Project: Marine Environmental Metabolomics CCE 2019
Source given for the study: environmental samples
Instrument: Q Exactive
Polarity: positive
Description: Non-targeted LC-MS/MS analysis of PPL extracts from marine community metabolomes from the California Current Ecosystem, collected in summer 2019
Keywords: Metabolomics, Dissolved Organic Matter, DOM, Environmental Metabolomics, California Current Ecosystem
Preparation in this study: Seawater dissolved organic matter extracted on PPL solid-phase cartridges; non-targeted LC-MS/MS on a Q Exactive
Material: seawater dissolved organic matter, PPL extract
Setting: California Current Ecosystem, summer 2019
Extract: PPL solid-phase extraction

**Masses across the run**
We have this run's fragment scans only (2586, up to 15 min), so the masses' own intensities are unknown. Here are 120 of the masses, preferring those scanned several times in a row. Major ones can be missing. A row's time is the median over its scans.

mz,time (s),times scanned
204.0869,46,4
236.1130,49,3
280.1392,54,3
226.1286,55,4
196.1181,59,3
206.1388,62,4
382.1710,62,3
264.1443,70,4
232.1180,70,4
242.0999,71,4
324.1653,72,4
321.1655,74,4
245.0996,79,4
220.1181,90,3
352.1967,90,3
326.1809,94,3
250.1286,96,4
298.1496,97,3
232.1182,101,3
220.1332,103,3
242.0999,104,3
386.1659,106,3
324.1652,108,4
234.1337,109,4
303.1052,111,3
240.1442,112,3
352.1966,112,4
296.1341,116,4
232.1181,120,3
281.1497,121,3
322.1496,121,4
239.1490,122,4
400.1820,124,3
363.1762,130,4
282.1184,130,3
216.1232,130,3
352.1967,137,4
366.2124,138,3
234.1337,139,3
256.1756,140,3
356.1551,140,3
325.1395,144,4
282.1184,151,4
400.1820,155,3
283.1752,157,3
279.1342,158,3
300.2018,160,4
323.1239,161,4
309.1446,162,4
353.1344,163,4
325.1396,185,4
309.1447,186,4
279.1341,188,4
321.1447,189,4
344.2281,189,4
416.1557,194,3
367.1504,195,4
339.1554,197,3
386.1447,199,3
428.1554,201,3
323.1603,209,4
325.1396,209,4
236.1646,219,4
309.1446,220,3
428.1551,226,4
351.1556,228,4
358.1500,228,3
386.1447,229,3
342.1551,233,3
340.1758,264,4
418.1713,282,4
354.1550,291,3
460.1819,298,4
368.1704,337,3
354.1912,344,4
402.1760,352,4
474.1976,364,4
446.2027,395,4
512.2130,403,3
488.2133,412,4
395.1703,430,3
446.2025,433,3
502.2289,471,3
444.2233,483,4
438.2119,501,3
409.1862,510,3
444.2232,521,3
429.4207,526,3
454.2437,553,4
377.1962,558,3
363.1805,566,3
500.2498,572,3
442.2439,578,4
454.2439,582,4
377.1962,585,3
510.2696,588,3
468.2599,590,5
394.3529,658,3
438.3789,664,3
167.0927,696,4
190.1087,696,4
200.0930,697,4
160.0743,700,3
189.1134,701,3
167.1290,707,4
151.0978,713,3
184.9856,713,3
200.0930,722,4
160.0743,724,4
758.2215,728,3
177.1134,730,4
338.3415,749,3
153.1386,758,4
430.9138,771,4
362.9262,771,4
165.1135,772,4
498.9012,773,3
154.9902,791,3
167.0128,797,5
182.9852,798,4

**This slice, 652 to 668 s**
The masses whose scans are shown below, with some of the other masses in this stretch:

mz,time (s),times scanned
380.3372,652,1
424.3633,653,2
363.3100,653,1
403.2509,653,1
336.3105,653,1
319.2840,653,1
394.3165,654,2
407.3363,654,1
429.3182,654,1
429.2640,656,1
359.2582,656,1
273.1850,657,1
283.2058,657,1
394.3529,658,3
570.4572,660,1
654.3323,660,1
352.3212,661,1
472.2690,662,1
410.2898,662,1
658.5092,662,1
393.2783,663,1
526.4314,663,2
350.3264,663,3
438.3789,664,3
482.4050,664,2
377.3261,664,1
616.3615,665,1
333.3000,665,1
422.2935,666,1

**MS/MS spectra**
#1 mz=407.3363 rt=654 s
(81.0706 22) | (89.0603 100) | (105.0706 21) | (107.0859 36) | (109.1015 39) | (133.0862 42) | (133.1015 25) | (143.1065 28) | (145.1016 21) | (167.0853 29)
Likely Laureth-5, CCCCCCCCCCCCOCCOCCOCCOCCOCCO or a close isomer (C22H46O6, [M+H]+).
Assigned peaks: m/z 145.1016 C11H13+; m/z 143.1065 C8H15O2+; m/z 133.1015 C10H13+; m/z 109.1015 C8H13+; m/z 107.0859 C8H11+; m/z 105.0706 C8H9+; m/z 81.0706 C6H9+
Chance of each structure for C22H46O6 [M+H]+: Laureth-5, CCCCCCCCCCCCOCCOCCOCCOCCOCCO, p=27%; not listed, p=73%

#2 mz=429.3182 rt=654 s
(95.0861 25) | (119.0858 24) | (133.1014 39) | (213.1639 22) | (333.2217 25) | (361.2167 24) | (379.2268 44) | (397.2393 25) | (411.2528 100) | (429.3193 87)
Elutes with scan 1, and together they fit one molecule, C22H46O6, as [M+H]+ there and [M+Na]+ here. The ion is then C22H46NaO6+.

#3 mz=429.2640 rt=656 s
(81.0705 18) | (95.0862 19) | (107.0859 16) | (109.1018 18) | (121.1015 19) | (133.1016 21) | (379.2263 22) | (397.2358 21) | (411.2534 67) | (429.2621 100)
Fragments with one fitting formula: 133.1016 C10H13+, 121.1015 C9H13+, 109.1018 C8H13+, 107.0859 C8H11+, 95.0862 C7H11+, 81.0705 C6H9+. No confident formula. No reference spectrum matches.

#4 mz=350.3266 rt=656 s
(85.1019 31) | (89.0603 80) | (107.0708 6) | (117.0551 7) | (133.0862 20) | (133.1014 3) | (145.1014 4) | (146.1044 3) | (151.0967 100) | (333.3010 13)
Tentatively 2-[2-(2-tridecoxyethoxy)ethoxy]ethanol, CCCCCCCCCCCCCOCCOCCOCCO or a related isomer (C19H40O4, [M+NH4]+). Class: Organooxygen compounds.
Assigned peaks: m/z 333.3010 C19H41O4+ (loss of NH3); m/z 151.0967 C6H15O4+; m/z 117.0551 C5H9O3+; m/z 107.0708 C4H11O3+; m/z 85.1019 C6H13+

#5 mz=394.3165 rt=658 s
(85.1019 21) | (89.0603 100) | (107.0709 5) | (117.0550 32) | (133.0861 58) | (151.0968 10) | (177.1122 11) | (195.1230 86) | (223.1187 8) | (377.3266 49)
Likely formula C20H40O6 ([M+NH4]+, ion C20H44NO6+).
Assigned peaks: m/z 223.1187 C9H19O6+; m/z 195.1230 C8H19O5+; m/z 177.1122 C8H17O4+; m/z 151.0968 C6H15O4+; m/z 133.0861 C6H13O3+; m/z 117.0550 C5H9O3+; m/z 107.0709 C4H11O3+; m/z 89.0603 C4H9O2+; m/z 85.1019 C6H13+

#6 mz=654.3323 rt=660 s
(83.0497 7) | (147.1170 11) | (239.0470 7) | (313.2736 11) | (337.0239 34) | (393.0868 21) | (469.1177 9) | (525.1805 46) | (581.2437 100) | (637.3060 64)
[M+NH4]+ of C33H50O8P2; best candidate, uncertain: CC(C)(C)c1ccc(OP2(=O)OCC3(CO2)COP(=O)(Oc2ccc(C(C)(C)C)cc2C(C)(C)C)OC3)c(C(C)(C)C)c1. Class: Organic phosphoric acids and derivatives.
Assigned peaks: m/z 637.3060 C33H51O8P2+ (loss of NH3); m/z 581.2437 C29H43O8P2+ (loss of C4H11N); m/z 525.1805 C25H35O8P2+; m/z 469.1177 C21H27O8P2+; m/z 393.0868 C15H23O8P2+; m/z 337.0239 C11H15O8P2+; m/z 313.2736 C19H37O3+; m/z 239.0470 C11H12O4P+; m/z 147.1170 C11H15+; m/z 83.0497 C5H7O+
Chance of each structure for C33H50O8P2 [M+NH4]+: CC(C)(C)c1ccc(OP2(=O)OCC3(CO2)COP(=O)(Oc2ccc(C(C)(C)C)cc2C(C)(C)C)OC3)c(C(C)(C)C)c1, p=65%; not listed, p=35%

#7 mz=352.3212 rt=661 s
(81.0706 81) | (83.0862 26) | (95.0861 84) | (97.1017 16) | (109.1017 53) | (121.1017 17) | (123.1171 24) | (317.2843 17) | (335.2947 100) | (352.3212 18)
Tentatively the lipid FA 22:3 (C22H38O2, [M+NH4]+).
Assigned peaks: m/z 352.3212 precursor; m/z 335.2947 C22H39O2+ (loss of NH3); m/z 317.2843 C22H37O+ (loss of H2O + NH3); m/z 123.1171 C9H15+; m/z 121.1017 C9H13+; m/z 109.1017 C8H13+; m/z 97.1017 C7H13+; m/z 95.0861 C7H11+; m/z 83.0862 C6H11+; m/z 81.0706 C6H9+

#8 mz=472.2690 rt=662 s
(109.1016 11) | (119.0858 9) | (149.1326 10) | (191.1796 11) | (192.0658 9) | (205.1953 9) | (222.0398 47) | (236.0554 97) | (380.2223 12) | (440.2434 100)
Likely formula C27H37NO6 ([M+H]+, ion C27H38NO6+).
Assigned peaks: m/z 440.2434 C26H34NO5+ (loss of CH4O); m/z 380.2223 C24H30NO3+ (loss of C3H8O3); m/z 236.0554 C11H10NO5+; m/z 222.0398 C10H8NO5+; m/z 205.1953 C15H25+; m/z 192.0658 C10H10NO3+; m/z 191.1796 C14H23+; m/z 149.1326 C11H17+; m/z 119.0858 C9H11+; m/z 109.1016 C8H13+

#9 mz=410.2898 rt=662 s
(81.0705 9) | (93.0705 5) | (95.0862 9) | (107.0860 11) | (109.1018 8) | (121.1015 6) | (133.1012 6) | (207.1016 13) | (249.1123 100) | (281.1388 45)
Candidate ion formulas, none certain: C23H40NO5+ 0.70. If C23H40NO5+: fragments: 281.1388 C15H21O5+, 207.1016 C12H15O3+, 133.1012 C10H13+, 121.1015 C9H13+, 109.1018 C8H13+, 107.0860 C8H11+, 95.0862 C7H11+, 93.0705 C7H9+, 81.0705 C6H9+. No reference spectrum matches.

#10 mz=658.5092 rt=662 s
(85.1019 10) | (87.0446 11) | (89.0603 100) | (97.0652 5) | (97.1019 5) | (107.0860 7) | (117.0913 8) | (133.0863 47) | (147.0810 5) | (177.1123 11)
Tentatively C13-Alcohol-10-ethoxylate, CCCCCCCCCCCCCOCCOCCOCCOCCOCCOCCOCCOCCOCCOCCO or a related isomer (C33H68O11, [M+NH4]+). Class: Organooxygen compounds.
Assigned peaks: m/z 177.1123 C8H17O4+; m/z 147.0810 C10H11O+; m/z 133.0863 C6H13O3+; m/z 117.0913 C6H13O2+; m/z 107.0860 C8H11+; m/z 97.1019 C7H13+; m/z 97.0652 C6H9O+; m/z 89.0603 C4H9O2+; m/z 87.0446 C4H7O2+; m/z 85.1019 C6H13+
Chance of each structure for C33H68O11 [M+NH4]+: C13-Alcohol-10-ethoxylate, CCCCCCCCCCCCCOCCOCCOCCOCCOCCOCCOCCOCCOCCOCCO, p=41%; CC(C)CCCCCCCCCCOCCOCCOCCOCCOCCOCCOCCOCCOCCOCCO, p=5%; not listed, p=54%

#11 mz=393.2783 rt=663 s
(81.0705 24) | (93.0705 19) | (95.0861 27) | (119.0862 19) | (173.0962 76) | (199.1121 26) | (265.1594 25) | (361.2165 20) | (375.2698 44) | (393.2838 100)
Losses from the precursor: H2O to 375.2698. Candidate ion formulas, none certain: C27H37O2+ 0.89; C19H41N2O4S+ 0.11. If C27H37O2+: fragment formulas: 375.2698 C27H35O+, 265.1594 C19H21O+, 199.1121 C14H15O+, 173.0962 C12H13O+, 119.0862 C9H11+, 95.0861 C7H11+, 93.0705 C7H9+, 81.0705 C6H9+. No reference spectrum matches. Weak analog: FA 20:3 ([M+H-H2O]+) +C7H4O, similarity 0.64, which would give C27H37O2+.

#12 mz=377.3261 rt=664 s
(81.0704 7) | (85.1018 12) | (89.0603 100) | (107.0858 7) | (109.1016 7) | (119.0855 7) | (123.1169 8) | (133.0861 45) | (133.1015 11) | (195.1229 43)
Tentatively 2-[2-[2-(2-tridecoxyethoxy)ethoxy]ethoxy]ethanol, CCCCCCCCCCCCCOCCOCCOCCOCCO or a related isomer (C21H44O5, [M+H]+). Class: Organooxygen compounds.
Assigned peaks: m/z 195.1229 C8H19O5+; m/z 133.1015 C10H13+; m/z 123.1169 C9H15+; m/z 119.0855 C9H11+; m/z 109.1016 C8H13+; m/z 107.0858 C8H11+; m/z 85.1018 C6H13+; m/z 81.0704 C6H9+

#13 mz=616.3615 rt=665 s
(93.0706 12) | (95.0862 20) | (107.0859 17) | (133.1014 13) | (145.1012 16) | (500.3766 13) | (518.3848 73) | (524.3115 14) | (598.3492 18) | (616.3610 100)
Losses from the precursor: H3PO4 to 518.3848. Fragments with one fitting formula: 145.1012 C11H13+, 133.1014 C10H13+, 107.0859 C8H11+, 95.0862 C7H11+, 93.0706 C7H9+. No confident formula. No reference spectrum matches.

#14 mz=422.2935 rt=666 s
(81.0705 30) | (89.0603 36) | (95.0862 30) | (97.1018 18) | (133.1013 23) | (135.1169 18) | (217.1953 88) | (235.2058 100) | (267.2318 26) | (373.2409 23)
Likely formula C21H40O5S ([M+NH4]+, ion C21H44NO5S+).
Assigned peaks: m/z 373.2409 C20H37O4S+; m/z 267.2318 C17H31O2+; m/z 217.1953 C16H25+; m/z 135.1169 C10H15+; m/z 133.1013 C10H13+; m/z 97.1018 C7H13+; m/z 95.0862 C7H11+; m/z 81.0705 C6H9+

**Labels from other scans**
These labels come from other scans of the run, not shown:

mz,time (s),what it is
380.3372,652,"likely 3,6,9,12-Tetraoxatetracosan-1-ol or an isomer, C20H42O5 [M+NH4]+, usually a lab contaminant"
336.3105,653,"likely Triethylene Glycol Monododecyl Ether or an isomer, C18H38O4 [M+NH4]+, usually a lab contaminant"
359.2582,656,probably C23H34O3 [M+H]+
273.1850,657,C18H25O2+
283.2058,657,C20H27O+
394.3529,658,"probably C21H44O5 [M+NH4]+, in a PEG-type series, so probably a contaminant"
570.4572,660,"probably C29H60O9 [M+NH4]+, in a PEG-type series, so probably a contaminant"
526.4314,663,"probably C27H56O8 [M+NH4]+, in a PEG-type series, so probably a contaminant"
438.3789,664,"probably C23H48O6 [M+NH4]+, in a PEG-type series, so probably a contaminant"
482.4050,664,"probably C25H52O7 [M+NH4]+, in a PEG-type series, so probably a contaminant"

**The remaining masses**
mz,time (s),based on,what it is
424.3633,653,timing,"probably [M+NH4]+ of the molecule that gives 407.3363 (likely Laureth-5 or an isomer), usually a lab contaminant"
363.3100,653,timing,"probably [M+H]+ of the molecule that gives 380.3372 (likely 3,6,9,12-Tetraoxatetracosan-1-ol or an isomer), usually a lab contaminant"
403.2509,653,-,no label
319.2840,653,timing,"probably [M+H]+ of the molecule that gives 336.3105 (likely Triethylene Glycol Monododecyl Ether or an isomer), usually a lab contaminant"
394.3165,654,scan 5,probably C20H40O6 [M+NH4]+
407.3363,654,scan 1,"likely Laureth-5 or an isomer, C22H46O6 [M+H]+, usually a lab contaminant"
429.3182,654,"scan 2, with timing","probably [M+Na]+ of the molecule that gives 407.3363 (likely Laureth-5 or an isomer), usually a lab contaminant"
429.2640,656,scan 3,no label
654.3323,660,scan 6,"tentatively CC(C)(C)c1ccc(OP2(=O)OCC3(CO2)COP(=O)(Oc2ccc(C(C)(C)C)cc2C(C)(C)C)OC3)c(C(C)(C)C)c1, C33H50O8P2 [M+NH4]+, usually a lab contaminant"
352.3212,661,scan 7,"tentatively FA 22:3, C22H38O2 [M+NH4]+"
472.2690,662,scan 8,probably C27H37NO6 [M+H]+
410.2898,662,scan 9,no label
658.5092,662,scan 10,"tentatively C13-Alcohol-10-ethoxylate or an isomer, C33H68O11 [M+NH4]+, usually a lab contaminant"
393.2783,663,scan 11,no label
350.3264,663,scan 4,"tentatively 2-[2-(2-tridecoxyethoxy)ethoxy]ethanol or an isomer, C19H40O4 [M+NH4]+, usually a lab contaminant"
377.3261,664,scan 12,"tentatively 2-[2-[2-(2-tridecoxyethoxy)ethoxy]ethoxy]ethanol or an isomer, C21H44O5 [M+H]+, usually a lab contaminant"
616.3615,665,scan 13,no label
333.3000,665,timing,"probably [M+H]+ of the molecule that gives 350.3264 (tentatively 2-[2-(2-tridecoxyethoxy)ethoxy]ethanol or an isomer), usually a lab contaminant"
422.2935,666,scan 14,probably C21H40O5S [M+NH4]+

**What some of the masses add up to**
- At 652 s, 2 masses probably come from one molecule, likely 3,6,9,12-Tetraoxatetracosan-1-ol or an isomer (C20H42O5), usually a lab contaminant: 380.3372 [M+NH4]+ and 363.3100 [M+H]+.
- At 653 s, 2 masses probably come from one molecule, likely Triethylene Glycol Monododecyl Ether or an isomer (C18H38O4), usually a lab contaminant: 336.3105 [M+NH4]+ and 319.2840 [M+H]+.
- At 654 s, 3 masses probably come from one molecule, likely Laureth-5 or an isomer (C22H46O6), usually a lab contaminant: 407.3363 [M+H]+, 429.3182 [M+Na]+ and 424.3633 [M+NH4]+.
- At 663 s, 2 masses probably come from one molecule, tentatively 2-[2-(2-tridecoxyethoxy)ethoxy]ethanol or an isomer (C19H40O4), usually a lab contaminant: 350.3264 [M+NH4]+ and 333.3000 [M+H]+.